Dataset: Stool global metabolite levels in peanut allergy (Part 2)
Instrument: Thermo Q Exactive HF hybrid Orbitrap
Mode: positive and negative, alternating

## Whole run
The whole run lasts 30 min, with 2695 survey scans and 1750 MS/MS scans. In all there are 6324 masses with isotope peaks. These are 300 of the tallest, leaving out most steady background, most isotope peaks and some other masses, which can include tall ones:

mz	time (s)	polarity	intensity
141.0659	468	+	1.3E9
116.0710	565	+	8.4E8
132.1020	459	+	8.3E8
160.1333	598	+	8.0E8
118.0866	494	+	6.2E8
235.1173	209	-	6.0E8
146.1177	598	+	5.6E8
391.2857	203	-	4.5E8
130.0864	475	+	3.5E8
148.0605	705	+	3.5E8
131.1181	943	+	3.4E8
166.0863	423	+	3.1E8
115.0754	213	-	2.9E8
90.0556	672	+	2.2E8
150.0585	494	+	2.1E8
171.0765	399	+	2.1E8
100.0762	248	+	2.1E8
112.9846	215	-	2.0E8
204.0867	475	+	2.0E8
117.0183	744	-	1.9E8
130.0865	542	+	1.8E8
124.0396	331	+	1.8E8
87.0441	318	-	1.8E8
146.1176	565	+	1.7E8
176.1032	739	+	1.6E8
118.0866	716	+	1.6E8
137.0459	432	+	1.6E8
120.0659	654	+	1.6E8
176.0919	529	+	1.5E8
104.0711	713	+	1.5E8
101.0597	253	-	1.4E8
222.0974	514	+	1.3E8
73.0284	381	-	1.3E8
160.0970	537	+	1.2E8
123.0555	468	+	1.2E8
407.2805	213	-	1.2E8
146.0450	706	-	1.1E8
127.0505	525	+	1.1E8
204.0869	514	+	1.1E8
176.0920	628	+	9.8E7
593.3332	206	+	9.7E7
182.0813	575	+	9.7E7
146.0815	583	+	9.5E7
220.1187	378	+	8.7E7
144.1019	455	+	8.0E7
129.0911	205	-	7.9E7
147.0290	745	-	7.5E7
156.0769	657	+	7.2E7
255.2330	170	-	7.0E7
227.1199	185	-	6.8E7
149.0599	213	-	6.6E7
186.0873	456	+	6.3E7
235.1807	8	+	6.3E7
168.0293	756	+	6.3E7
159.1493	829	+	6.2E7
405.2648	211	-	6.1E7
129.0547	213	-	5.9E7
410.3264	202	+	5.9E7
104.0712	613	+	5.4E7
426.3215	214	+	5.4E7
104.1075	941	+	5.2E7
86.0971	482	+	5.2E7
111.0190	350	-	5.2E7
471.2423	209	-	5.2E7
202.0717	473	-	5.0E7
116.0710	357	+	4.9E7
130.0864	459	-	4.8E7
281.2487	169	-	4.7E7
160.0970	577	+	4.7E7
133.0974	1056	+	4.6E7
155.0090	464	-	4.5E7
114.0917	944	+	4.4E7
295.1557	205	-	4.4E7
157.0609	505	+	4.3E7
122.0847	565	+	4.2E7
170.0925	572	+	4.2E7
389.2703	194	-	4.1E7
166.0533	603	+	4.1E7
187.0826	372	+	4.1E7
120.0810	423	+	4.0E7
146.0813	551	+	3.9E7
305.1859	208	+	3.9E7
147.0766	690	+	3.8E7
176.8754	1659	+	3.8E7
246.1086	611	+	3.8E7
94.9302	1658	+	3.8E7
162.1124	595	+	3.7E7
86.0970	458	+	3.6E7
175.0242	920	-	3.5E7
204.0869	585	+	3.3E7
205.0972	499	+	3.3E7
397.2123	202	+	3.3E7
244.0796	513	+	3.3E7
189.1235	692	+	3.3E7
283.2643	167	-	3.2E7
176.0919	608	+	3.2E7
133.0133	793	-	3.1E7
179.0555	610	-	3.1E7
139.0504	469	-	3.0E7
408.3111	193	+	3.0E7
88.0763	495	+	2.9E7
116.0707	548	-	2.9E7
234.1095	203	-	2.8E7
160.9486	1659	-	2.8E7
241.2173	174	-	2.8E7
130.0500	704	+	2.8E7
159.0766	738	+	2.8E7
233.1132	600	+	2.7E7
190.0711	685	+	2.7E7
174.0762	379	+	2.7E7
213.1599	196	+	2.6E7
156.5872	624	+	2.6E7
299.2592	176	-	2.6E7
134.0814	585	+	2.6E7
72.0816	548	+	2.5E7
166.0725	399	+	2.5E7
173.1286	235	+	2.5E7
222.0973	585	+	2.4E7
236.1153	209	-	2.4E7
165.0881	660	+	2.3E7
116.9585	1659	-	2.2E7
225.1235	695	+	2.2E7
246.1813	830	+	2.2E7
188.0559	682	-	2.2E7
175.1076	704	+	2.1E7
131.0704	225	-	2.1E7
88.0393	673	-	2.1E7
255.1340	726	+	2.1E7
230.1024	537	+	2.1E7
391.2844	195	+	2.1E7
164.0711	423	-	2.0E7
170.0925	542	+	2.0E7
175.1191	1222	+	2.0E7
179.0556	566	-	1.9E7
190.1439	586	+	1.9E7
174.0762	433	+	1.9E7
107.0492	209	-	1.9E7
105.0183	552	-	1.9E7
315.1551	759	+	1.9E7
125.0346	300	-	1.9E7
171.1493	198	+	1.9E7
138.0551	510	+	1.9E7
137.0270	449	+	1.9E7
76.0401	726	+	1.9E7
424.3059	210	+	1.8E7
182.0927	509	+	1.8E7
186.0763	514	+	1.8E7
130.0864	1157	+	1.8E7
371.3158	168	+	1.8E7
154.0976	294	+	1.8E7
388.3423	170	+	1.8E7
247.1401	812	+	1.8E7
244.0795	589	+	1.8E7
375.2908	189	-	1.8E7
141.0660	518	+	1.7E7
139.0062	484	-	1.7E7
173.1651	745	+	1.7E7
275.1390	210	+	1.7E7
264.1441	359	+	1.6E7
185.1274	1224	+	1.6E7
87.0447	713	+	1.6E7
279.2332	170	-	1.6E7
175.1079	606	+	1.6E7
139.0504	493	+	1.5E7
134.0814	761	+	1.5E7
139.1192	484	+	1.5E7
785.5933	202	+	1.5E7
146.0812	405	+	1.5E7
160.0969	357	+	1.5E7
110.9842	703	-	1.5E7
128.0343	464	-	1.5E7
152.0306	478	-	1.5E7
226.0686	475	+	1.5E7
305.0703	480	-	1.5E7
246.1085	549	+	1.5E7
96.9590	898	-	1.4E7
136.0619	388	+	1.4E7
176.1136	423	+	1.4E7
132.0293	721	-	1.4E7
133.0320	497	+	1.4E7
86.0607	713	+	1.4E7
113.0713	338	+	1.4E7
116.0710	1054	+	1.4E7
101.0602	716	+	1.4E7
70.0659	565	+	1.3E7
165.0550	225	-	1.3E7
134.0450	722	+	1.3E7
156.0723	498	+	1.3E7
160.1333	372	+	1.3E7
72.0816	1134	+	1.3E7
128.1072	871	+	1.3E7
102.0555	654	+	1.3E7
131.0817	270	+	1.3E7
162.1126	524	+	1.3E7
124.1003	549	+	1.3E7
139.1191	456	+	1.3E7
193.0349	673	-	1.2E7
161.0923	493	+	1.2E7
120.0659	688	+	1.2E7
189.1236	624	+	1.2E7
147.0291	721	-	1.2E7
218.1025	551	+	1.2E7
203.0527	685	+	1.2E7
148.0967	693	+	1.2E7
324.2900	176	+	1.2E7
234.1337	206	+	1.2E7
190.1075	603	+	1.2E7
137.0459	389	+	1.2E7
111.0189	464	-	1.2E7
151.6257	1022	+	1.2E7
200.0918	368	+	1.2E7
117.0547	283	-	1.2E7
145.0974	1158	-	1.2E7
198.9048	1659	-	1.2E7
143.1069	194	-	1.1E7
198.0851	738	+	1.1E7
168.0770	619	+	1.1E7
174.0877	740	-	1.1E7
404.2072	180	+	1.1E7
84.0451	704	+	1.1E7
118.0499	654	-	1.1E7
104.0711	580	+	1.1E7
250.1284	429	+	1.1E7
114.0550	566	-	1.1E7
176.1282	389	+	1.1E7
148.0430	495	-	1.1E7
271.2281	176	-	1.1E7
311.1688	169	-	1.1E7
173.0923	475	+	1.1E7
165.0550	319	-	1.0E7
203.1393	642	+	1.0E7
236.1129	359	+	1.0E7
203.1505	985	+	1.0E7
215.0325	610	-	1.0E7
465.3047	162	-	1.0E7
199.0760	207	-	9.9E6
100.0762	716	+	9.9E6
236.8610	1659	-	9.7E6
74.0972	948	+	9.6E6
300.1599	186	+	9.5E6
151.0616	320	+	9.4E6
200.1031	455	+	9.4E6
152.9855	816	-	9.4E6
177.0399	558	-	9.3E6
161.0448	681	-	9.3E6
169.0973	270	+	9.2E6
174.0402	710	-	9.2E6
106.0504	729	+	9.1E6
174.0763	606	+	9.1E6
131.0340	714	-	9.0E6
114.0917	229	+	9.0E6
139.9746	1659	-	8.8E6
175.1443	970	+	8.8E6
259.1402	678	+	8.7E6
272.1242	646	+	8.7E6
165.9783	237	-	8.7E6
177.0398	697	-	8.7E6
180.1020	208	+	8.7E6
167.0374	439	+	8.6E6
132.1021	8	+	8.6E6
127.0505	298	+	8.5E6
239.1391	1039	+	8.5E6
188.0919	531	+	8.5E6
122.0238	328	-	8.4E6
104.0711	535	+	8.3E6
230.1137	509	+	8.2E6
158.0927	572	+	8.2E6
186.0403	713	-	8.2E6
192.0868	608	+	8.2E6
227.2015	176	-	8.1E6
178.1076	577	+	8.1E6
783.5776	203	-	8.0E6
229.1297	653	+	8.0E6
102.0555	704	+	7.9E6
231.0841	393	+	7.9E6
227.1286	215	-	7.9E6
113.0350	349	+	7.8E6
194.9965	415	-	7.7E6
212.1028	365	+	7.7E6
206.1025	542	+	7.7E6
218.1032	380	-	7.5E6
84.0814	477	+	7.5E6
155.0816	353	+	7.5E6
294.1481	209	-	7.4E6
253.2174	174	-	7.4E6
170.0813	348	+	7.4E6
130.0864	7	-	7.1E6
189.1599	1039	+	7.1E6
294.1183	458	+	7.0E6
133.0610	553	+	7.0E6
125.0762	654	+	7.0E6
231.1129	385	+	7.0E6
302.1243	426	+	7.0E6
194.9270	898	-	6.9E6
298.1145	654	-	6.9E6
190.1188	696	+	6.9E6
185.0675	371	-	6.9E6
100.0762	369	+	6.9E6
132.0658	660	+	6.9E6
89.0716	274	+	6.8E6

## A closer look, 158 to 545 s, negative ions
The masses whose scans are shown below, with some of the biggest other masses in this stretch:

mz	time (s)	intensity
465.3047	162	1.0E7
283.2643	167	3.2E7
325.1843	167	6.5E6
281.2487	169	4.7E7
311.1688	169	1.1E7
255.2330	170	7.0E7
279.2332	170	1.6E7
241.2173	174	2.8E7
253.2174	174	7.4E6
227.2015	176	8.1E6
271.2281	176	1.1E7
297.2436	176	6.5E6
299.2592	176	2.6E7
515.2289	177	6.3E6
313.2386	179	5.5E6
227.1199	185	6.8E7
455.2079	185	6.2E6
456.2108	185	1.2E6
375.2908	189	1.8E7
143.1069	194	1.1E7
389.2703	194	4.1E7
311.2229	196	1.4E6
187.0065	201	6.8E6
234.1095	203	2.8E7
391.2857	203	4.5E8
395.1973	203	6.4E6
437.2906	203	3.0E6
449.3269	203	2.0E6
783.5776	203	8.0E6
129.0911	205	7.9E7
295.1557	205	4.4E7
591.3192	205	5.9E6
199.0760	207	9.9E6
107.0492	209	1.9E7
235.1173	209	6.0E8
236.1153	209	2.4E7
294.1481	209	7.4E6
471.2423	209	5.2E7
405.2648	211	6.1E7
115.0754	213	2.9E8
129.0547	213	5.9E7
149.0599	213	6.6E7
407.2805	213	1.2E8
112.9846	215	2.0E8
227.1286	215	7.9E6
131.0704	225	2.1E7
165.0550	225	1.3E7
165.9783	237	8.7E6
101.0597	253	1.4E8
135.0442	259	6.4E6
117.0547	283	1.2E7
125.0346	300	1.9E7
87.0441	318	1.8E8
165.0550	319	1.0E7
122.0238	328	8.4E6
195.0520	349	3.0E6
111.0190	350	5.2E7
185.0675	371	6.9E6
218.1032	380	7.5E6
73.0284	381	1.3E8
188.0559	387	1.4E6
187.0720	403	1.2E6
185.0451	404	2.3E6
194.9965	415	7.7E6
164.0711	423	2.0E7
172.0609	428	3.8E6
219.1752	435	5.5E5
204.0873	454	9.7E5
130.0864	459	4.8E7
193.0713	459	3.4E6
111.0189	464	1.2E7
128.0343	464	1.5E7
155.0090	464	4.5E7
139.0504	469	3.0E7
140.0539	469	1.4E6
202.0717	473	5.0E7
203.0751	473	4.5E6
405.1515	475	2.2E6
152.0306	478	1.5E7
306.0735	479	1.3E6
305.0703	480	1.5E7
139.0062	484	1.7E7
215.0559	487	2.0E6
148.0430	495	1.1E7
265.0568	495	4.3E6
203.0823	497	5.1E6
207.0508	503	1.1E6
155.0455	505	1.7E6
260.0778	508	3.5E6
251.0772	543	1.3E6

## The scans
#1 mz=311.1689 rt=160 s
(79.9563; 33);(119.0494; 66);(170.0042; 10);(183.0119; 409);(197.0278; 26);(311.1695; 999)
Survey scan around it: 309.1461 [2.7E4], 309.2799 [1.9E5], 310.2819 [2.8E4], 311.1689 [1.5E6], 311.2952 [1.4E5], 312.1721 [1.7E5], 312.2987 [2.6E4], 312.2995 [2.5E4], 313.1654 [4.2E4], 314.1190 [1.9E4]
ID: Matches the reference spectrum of C11-LAS. Formula C17H28O3S, ion [M-H]-, structure CCCCCCC(CCCC)c1ccc(S(=O)(=O)O)cc1. Branching and double-bond position are not determined by this spectrum. Belongs to Benzenoids > Benzene and substituted derivatives.

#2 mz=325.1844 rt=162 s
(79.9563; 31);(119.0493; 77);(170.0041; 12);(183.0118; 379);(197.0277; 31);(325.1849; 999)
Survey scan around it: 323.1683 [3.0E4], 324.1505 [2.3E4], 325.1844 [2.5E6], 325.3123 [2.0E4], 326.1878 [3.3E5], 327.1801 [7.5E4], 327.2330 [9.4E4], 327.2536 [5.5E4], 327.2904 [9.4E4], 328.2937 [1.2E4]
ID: C18H29O3S-; most likely C18H30O3S as [M-H]-. No structure assigned. Class: Benzene and substituted derivatives.
Chance of each structure for C18H30O3S [M-H]-: 17% 4-dodecan-3-ylbenzenesulfonic acid, CCCCCCCCCC(CC)c1ccc(S(=O)(=O)O)cc1; 12% 4-dodecan-6-ylbenzenesulfonic acid, CCCCCCC(CCCCC)c1ccc(S(=O)(=O)O)cc1; 6% 4-dodecan-2-ylbenzenesulfonic acid, CCCCCCCCCCC(C)c1ccc(S(=O)(=O)O)cc1; 5% Dodecylbenzenesulfonic acid, CCCCCCCCCCCCc1ccc(S(=O)(=O)O)cc1; 60% other

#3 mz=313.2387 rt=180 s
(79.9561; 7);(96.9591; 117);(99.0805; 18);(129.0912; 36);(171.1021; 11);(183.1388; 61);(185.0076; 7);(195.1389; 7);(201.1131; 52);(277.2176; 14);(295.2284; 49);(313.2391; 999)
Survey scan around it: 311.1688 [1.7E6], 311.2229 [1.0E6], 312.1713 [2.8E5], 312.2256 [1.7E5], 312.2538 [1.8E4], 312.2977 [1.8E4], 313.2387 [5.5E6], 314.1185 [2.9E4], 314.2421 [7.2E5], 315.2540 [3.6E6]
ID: Neutral losses: H2O to 295.2284, 2 H2O to 277.2176. Ion formula C18H33O4-; adduct and structure open.

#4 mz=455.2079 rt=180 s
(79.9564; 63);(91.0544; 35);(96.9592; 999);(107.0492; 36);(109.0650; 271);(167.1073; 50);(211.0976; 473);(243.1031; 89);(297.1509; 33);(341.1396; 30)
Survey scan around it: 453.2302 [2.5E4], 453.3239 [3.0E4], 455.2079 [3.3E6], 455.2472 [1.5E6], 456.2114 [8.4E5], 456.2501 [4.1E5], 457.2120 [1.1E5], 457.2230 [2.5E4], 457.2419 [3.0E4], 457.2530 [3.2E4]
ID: C26H31O7-; most likely C26H32O7 as [M-H]-. No structure assigned.

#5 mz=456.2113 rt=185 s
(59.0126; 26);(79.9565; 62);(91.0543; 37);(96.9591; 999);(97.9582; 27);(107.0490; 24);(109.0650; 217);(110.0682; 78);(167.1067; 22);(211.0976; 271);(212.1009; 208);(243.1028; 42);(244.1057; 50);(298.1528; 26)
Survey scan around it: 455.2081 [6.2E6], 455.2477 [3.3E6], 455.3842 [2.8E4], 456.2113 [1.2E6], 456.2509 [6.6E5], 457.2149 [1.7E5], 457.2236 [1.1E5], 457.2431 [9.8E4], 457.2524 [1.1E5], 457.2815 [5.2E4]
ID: Ion formula C26H31O7-; adduct and structure open. The selected precursor is its M+1 isotope peak.

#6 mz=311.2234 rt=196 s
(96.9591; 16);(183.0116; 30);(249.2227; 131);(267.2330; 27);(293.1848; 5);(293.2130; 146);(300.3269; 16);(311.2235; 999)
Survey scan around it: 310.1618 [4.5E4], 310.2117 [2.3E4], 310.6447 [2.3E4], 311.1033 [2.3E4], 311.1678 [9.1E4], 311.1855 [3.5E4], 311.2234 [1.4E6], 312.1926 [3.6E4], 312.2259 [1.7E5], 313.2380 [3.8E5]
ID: Neutral losses: H2O to 293.2130, CO2 to 267.2330. Probably FA 18:2;O2, C18H32O4, as [M-H]-.

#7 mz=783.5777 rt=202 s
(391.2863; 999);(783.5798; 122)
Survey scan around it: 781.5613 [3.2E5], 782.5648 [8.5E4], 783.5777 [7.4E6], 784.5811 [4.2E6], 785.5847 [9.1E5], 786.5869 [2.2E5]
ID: Ion formula C48H79O8-; adduct and structure open. Another ion of the same compound would help confirm this.

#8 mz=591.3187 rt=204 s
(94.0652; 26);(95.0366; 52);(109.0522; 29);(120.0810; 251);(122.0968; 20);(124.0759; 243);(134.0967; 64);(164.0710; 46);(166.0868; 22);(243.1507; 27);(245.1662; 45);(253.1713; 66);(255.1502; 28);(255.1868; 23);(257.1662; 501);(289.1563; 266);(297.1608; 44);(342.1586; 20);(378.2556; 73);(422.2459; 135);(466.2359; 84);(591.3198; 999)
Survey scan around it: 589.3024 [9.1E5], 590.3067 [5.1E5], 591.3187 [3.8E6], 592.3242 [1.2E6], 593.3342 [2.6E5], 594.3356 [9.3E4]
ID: C33H43N4O6-; most likely C33H44N4O6 as [M-H]-. No structure assigned. Class: Tetrapyrroles and derivatives.
Chance of each structure for C33H44N4O6 [M-H]-: 43% Urobilinogen, CCC1=C(C)C(Cc2[nH]c(Cc3[nH]c(CC4NC(=O)C(C)=C4CC)c(C)c3CCC(=O)O)c(CCC(=O)O)c2C)NC1=O; 6% CCC1=C(C)C(Cc2[nH]c(Cc3[nH]c(CC4NC(=O)C(CC)=C4C)c(C)c3CCC(=O)O)c(CCC(=O)O)c2C)NC1=O; 51% other

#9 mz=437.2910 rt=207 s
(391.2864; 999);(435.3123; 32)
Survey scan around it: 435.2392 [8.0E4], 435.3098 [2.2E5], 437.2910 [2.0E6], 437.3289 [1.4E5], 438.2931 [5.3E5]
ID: Ion formula C25H41O6-; adduct and structure open.

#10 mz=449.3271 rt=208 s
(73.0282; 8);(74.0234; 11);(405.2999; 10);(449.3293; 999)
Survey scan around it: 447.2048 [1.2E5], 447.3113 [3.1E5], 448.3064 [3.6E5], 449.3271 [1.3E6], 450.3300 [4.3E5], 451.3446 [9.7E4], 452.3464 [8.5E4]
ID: Best ion formula, uncertain: C27H45O5-. A better scan would help confirm this.

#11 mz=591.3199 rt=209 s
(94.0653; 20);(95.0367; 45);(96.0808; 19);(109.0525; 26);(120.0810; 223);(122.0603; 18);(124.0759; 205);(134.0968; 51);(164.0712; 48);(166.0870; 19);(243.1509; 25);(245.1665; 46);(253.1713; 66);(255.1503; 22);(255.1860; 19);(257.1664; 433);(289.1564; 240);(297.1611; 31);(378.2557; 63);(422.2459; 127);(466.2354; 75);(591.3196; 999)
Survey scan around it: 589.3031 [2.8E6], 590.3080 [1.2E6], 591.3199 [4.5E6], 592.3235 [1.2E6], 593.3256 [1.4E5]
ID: C33H43N4O6-; most likely C33H44N4O6 as [M-H]-. No structure assigned. Class: Tetrapyrroles and derivatives.
Chance of each structure for C33H44N4O6 [M-H]-: 43% Urobilinogen, CCC1=C(C)C(Cc2[nH]c(Cc3[nH]c(CC4NC(=O)C(C)=C4CC)c(C)c3CCC(=O)O)c(CCC(=O)O)c2C)NC1=O; 6% CCC1=C(C)C(Cc2[nH]c(Cc3[nH]c(CC4NC(=O)C(CC)=C4C)c(C)c3CCC(=O)O)c(CCC(=O)O)c2C)NC1=O; 51% other

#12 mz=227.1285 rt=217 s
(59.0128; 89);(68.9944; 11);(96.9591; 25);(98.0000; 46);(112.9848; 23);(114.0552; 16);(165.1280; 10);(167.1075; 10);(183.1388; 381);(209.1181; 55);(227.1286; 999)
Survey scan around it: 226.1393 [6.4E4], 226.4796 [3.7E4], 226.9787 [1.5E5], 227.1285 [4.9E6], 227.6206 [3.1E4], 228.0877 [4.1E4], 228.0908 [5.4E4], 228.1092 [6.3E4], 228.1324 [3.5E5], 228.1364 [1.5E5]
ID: Ion formula C12H19O4-; adduct and structure open. Possibly formed in the source.

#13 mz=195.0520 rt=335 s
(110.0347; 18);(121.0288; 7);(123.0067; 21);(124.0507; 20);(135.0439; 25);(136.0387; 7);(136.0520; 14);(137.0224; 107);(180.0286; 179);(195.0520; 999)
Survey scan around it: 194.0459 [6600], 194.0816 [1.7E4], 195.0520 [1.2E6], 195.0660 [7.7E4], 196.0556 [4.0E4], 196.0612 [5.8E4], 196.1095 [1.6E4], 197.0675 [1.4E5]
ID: C7H7N4O3-; most likely C7H8N4O3 as [M-H]-. No structure assigned.
Chance of each structure for C7H8N4O3 [M-H]-: 39% 1,7-dimethyluric acid, Cn1c(=O)[nH]c2[nH]c(=O)n(C)c2c1=O; 7% 6,8-dihydroxy-3,7-dimethylpurin-2-one, Cn1c(=O)[nH]c(=O)c2c1[nH]c(=O)n2C; 5% 3-hydroxy-1,8-dimethyl-7H-purine-2,6-dione, Cc1nc2c([nH]1)c(=O)n(C)c(=O)n2O; 3% 1,9-dimethyluric acid, Cn1c(=O)[nH]c2c([nH]c(=O)n2C)c1=O; 46% other

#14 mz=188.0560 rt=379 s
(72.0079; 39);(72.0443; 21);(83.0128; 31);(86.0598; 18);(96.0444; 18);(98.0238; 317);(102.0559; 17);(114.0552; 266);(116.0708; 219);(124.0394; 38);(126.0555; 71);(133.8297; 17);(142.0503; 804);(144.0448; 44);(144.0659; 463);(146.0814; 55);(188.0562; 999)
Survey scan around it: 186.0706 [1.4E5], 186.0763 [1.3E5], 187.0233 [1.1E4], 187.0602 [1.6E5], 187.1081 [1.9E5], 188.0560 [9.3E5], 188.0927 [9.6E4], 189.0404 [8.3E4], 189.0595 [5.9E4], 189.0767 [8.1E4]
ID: Neutral losses: CO2 to 144.0659, CH2O2 to 142.0503, C2H2O3 to 114.0552. Ion formula C7H10NO5-; adduct and structure open. A better scan would help confirm this.

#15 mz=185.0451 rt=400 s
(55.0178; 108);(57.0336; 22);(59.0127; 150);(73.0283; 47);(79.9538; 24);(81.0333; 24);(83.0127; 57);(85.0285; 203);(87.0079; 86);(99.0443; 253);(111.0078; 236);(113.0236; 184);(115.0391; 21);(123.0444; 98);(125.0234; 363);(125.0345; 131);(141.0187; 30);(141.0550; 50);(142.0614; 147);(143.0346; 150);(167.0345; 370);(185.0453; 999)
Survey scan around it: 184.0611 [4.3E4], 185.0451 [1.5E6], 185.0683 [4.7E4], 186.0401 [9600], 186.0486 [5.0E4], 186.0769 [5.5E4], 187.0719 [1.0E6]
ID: Neutral losses: H2O to 167.0345, C2H2O to 143.0346, C2H4O2 to 125.0234, C3H2O3 to 99.0443. Best ion formula, uncertain: C8H9O5-. This spectrum alone may not be enough to confirm it.

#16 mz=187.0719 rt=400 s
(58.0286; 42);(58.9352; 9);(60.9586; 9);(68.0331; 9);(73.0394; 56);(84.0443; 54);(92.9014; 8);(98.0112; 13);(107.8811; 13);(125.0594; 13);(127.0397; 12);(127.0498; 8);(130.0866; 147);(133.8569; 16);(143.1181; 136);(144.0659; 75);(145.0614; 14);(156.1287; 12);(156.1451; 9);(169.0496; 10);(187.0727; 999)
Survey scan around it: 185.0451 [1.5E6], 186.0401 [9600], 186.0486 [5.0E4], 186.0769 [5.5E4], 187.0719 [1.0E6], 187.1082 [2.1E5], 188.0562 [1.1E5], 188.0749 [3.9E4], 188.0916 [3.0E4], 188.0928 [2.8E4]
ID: Neutral losses: HNCO to 144.0659, C5H7NO3 to 58.0286. Formula: undetermined. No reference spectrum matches.

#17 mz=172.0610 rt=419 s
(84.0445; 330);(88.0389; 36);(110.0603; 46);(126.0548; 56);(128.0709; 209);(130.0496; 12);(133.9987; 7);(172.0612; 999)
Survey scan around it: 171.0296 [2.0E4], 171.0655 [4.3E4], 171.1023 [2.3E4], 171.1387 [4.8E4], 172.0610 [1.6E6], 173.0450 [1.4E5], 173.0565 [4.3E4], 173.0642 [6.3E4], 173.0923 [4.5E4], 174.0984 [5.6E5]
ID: Neutral losses: CO2 to 128.0709, CH2O2 to 126.0548. Formula: undetermined. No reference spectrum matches.

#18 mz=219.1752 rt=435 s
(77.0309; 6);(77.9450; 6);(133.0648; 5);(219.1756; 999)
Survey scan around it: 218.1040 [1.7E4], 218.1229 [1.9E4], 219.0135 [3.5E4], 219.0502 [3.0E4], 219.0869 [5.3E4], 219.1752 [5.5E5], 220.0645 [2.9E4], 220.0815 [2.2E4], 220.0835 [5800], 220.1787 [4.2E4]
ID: Ion formula C15H23O-; adduct and structure open. A better scan would help confirm this.

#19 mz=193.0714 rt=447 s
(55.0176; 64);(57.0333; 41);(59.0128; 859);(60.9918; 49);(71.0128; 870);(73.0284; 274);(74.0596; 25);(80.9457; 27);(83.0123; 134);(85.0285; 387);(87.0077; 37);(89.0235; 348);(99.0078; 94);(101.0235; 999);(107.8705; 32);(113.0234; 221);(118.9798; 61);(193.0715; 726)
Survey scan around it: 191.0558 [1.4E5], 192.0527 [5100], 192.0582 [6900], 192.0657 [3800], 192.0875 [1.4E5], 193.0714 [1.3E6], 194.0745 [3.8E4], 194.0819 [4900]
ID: Best ion formula, uncertain: C7H13O6-. This spectrum alone may not be enough to confirm it.

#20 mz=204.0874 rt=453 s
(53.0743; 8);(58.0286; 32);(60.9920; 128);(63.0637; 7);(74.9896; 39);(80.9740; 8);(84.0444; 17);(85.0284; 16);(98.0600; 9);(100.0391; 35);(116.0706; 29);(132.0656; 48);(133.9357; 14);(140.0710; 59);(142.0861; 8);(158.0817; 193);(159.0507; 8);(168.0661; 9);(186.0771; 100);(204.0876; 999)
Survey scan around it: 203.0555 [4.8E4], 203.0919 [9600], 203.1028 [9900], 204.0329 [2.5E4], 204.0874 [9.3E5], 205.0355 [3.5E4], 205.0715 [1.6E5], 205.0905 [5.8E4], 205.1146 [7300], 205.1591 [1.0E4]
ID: Neutral losses: H2O to 186.0771, CH2O2 to 158.0817, CH2O2 + H2O to 140.0710, C6H10O4 to 58.0286. Ion formula C8H14NO5-; adduct and structure open. A better scan would help confirm this.

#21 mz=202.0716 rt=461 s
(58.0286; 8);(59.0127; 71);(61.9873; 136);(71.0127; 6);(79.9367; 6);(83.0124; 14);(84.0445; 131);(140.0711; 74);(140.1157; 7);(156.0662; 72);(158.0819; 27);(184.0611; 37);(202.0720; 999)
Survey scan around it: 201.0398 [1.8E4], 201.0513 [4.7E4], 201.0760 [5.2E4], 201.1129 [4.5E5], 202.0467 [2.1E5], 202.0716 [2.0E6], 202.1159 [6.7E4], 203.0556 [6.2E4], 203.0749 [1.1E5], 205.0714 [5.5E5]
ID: Neutral losses: H2O to 184.0611, CO2 to 158.0819, CH2O2 to 156.0662. Formula: undetermined. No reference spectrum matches.

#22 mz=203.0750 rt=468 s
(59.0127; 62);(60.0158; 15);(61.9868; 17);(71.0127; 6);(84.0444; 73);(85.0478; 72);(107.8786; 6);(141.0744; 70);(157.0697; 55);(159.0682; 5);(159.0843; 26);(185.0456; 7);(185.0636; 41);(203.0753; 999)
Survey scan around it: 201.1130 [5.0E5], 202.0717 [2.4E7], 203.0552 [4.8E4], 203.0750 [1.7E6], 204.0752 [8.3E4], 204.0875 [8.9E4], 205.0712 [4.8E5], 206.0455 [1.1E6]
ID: Neutral losses: H2O to 185.0636, CO2 to 159.0843, CH2O2 to 157.0697. Formula: undetermined. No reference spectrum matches.

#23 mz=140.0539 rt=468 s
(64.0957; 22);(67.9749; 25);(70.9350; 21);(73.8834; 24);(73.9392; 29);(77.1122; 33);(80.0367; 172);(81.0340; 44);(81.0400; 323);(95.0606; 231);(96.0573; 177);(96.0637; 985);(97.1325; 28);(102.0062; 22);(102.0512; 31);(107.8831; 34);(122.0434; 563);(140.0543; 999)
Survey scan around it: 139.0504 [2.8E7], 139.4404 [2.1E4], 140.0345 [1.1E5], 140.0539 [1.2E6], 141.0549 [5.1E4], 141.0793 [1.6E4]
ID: Neutral losses: H2O to 122.0434, CO2 to 96.0637. Formula: undetermined. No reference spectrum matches.

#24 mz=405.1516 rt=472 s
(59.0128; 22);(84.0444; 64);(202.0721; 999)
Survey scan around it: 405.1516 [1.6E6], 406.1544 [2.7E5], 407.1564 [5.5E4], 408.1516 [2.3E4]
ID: Ion formula C16H25N2O10-; adduct and structure open.

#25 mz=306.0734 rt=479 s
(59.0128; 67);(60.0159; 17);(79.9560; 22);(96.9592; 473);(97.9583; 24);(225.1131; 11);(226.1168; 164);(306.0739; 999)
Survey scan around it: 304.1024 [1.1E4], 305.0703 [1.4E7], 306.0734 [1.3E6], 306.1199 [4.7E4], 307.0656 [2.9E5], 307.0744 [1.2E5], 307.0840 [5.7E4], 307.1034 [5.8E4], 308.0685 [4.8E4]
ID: Neutral losses: SO3 to 226.1168. Ion formula C12H17O7S-; adduct and structure open. The selected precursor is its M+1 isotope peak.

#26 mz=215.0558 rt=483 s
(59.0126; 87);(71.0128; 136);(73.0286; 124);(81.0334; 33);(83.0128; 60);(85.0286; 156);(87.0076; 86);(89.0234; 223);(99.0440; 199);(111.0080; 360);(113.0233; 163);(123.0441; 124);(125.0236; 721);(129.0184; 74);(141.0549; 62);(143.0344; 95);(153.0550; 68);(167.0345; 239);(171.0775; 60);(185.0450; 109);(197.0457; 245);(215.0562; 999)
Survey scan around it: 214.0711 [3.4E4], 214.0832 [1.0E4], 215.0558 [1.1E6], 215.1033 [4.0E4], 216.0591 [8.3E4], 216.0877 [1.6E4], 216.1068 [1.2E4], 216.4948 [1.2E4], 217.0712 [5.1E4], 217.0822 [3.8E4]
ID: Neutral losses: H2O to 197.0457, CH2O to 185.0450. Formula: undetermined. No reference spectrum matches.

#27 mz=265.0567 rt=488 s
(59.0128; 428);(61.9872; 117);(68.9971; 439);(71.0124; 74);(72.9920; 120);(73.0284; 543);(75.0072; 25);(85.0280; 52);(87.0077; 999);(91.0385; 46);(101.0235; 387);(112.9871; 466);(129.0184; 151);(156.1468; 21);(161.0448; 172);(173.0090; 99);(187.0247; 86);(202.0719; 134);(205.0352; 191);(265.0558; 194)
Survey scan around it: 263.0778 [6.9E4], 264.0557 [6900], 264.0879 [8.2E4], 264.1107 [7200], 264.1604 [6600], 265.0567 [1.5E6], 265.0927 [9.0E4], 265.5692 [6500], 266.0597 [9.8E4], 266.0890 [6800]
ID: Neutral losses: C2H4O2 to 205.0352. Ion formula C9H13O9-; adduct and structure open.

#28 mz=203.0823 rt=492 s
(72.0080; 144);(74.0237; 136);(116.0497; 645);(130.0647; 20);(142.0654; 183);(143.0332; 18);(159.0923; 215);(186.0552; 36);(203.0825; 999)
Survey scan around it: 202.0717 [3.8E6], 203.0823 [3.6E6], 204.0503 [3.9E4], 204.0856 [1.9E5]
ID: Neutral losses: CO2 to 159.0923. Best ion formula, uncertain: C11H11N2O2-. This spectrum alone may not be enough to confirm it.

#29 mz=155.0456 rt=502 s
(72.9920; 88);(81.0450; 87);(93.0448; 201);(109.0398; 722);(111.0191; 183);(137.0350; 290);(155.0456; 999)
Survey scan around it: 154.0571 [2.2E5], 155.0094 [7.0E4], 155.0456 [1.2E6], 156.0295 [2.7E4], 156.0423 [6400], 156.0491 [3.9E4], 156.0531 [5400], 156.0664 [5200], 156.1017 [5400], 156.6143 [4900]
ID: Neutral losses: H2O to 137.0350, CH2O2 to 109.0398, C2H2O3 to 81.0450. Formula: undetermined. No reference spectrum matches.

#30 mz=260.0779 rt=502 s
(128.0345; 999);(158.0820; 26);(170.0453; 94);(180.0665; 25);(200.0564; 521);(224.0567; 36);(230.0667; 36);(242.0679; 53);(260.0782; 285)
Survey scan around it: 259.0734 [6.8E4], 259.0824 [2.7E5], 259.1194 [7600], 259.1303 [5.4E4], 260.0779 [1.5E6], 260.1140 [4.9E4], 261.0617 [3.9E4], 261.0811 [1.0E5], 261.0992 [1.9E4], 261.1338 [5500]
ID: Neutral losses: C2H4O2 to 200.0564, C5H8O4 to 128.0345. Ion formula C10H14NO7-; adduct and structure open.

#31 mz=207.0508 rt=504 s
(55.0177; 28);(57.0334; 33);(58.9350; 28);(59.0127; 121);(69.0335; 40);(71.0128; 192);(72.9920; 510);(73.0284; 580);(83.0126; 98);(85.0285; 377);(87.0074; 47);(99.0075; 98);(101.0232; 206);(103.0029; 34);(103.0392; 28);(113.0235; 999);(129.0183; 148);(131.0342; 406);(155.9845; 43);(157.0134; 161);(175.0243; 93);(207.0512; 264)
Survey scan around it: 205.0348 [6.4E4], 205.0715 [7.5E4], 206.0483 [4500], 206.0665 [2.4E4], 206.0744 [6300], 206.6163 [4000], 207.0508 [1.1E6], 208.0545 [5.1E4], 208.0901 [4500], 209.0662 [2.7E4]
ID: Best ion formula, uncertain: C7H11O7-. This spectrum alone may not be enough to confirm it.

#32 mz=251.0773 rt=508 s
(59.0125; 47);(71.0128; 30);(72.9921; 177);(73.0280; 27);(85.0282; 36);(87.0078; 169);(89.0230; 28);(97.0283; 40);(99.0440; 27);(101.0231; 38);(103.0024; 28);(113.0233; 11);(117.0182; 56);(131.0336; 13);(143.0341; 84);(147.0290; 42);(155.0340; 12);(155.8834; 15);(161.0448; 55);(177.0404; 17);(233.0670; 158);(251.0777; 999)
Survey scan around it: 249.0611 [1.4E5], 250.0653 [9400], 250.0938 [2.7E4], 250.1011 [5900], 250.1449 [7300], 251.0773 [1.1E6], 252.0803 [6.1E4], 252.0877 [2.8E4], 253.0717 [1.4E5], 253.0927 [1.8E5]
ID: Neutral losses: H2O to 233.0670, C6H12O6 to 71.0128. Ion formula C9H15O8-; adduct and structure open.

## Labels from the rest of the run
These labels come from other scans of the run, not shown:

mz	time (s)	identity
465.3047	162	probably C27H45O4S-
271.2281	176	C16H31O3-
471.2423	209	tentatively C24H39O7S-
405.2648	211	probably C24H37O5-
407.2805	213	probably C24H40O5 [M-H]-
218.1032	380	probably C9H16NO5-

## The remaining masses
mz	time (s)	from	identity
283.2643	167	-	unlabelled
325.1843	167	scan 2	probably C18H30O3S [M-H]-
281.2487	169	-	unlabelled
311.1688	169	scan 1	putatively C11-LAS or an isomer, C17H28O3S [M-H]-, usually a lab contaminant
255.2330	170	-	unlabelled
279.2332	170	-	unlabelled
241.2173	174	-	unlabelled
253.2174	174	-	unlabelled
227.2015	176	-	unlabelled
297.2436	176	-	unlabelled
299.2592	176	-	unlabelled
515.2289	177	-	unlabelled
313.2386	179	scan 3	C18H33O4-
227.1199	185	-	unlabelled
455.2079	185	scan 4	probably C26H32O7 [M-H]-
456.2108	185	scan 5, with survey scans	probably an isotope peak of 455.2079
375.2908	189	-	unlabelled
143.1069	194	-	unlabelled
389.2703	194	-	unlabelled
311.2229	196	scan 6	likely FA 18:2;O2, C18H32O4 [M-H]-
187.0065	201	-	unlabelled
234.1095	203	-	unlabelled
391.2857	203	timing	probably [M-H]- of the molecule that gives 437.2906 (C24H40O4)
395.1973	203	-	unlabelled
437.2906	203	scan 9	C25H41O6-, which with 391.2857 and 783.5776 fits [M+HCOO]- of C24H40O4
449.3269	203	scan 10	tentatively C27H45O5-
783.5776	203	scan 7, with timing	probably [2M-H]- of the molecule that gives 437.2906 (C24H40O4)
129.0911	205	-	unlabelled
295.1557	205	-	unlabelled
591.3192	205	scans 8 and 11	probably C33H44N4O6 [M-H]-
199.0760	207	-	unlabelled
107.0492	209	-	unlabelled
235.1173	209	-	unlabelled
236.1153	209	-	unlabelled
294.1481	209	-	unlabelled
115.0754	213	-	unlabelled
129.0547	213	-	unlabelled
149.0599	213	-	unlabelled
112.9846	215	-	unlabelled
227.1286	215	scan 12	probably C12H19O4-
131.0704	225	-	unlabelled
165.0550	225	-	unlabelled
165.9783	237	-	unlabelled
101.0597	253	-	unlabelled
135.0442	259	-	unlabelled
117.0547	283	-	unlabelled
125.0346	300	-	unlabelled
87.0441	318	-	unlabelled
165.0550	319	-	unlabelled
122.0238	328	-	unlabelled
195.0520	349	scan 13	probably C7H8N4O3 [M-H]-
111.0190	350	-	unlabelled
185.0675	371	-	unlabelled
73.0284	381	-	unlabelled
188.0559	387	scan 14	probably C7H10NO5-
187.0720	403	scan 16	unlabelled
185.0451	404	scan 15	tentatively C8H9O5-
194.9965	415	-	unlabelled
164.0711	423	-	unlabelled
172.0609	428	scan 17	unlabelled
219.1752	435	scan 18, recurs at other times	probably C15H23O- (perhaps background, or a peak's tail)
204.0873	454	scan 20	probably C8H14NO5-
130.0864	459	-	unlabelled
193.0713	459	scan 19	tentatively C7H13O6-
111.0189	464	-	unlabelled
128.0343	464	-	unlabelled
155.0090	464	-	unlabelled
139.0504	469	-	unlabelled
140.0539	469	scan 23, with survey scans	probably an isotope peak of 139.0504
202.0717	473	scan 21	unlabelled
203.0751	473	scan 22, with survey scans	probably an isotope peak of 202.0717
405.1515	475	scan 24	C16H25N2O10-
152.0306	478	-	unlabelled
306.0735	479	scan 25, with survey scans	probably an isotope peak of 305.0703
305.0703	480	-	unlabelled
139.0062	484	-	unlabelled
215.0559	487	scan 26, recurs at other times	unlabelled (perhaps background, or a peak's tail)
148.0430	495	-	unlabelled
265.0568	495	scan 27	probably C9H13O9-
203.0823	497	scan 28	tentatively C11H11N2O2-
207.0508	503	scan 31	tentatively C7H11O7-
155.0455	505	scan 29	unlabelled
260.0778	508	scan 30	probably C10H14NO7-
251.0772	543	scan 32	probably C9H15O8-

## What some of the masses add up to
- At 203 s, 3 masses probably come from one molecule, C24H40O4: 437.2906 [M+HCOO]-, 391.2857 [M-H]- and 783.5776 [2M-H]-.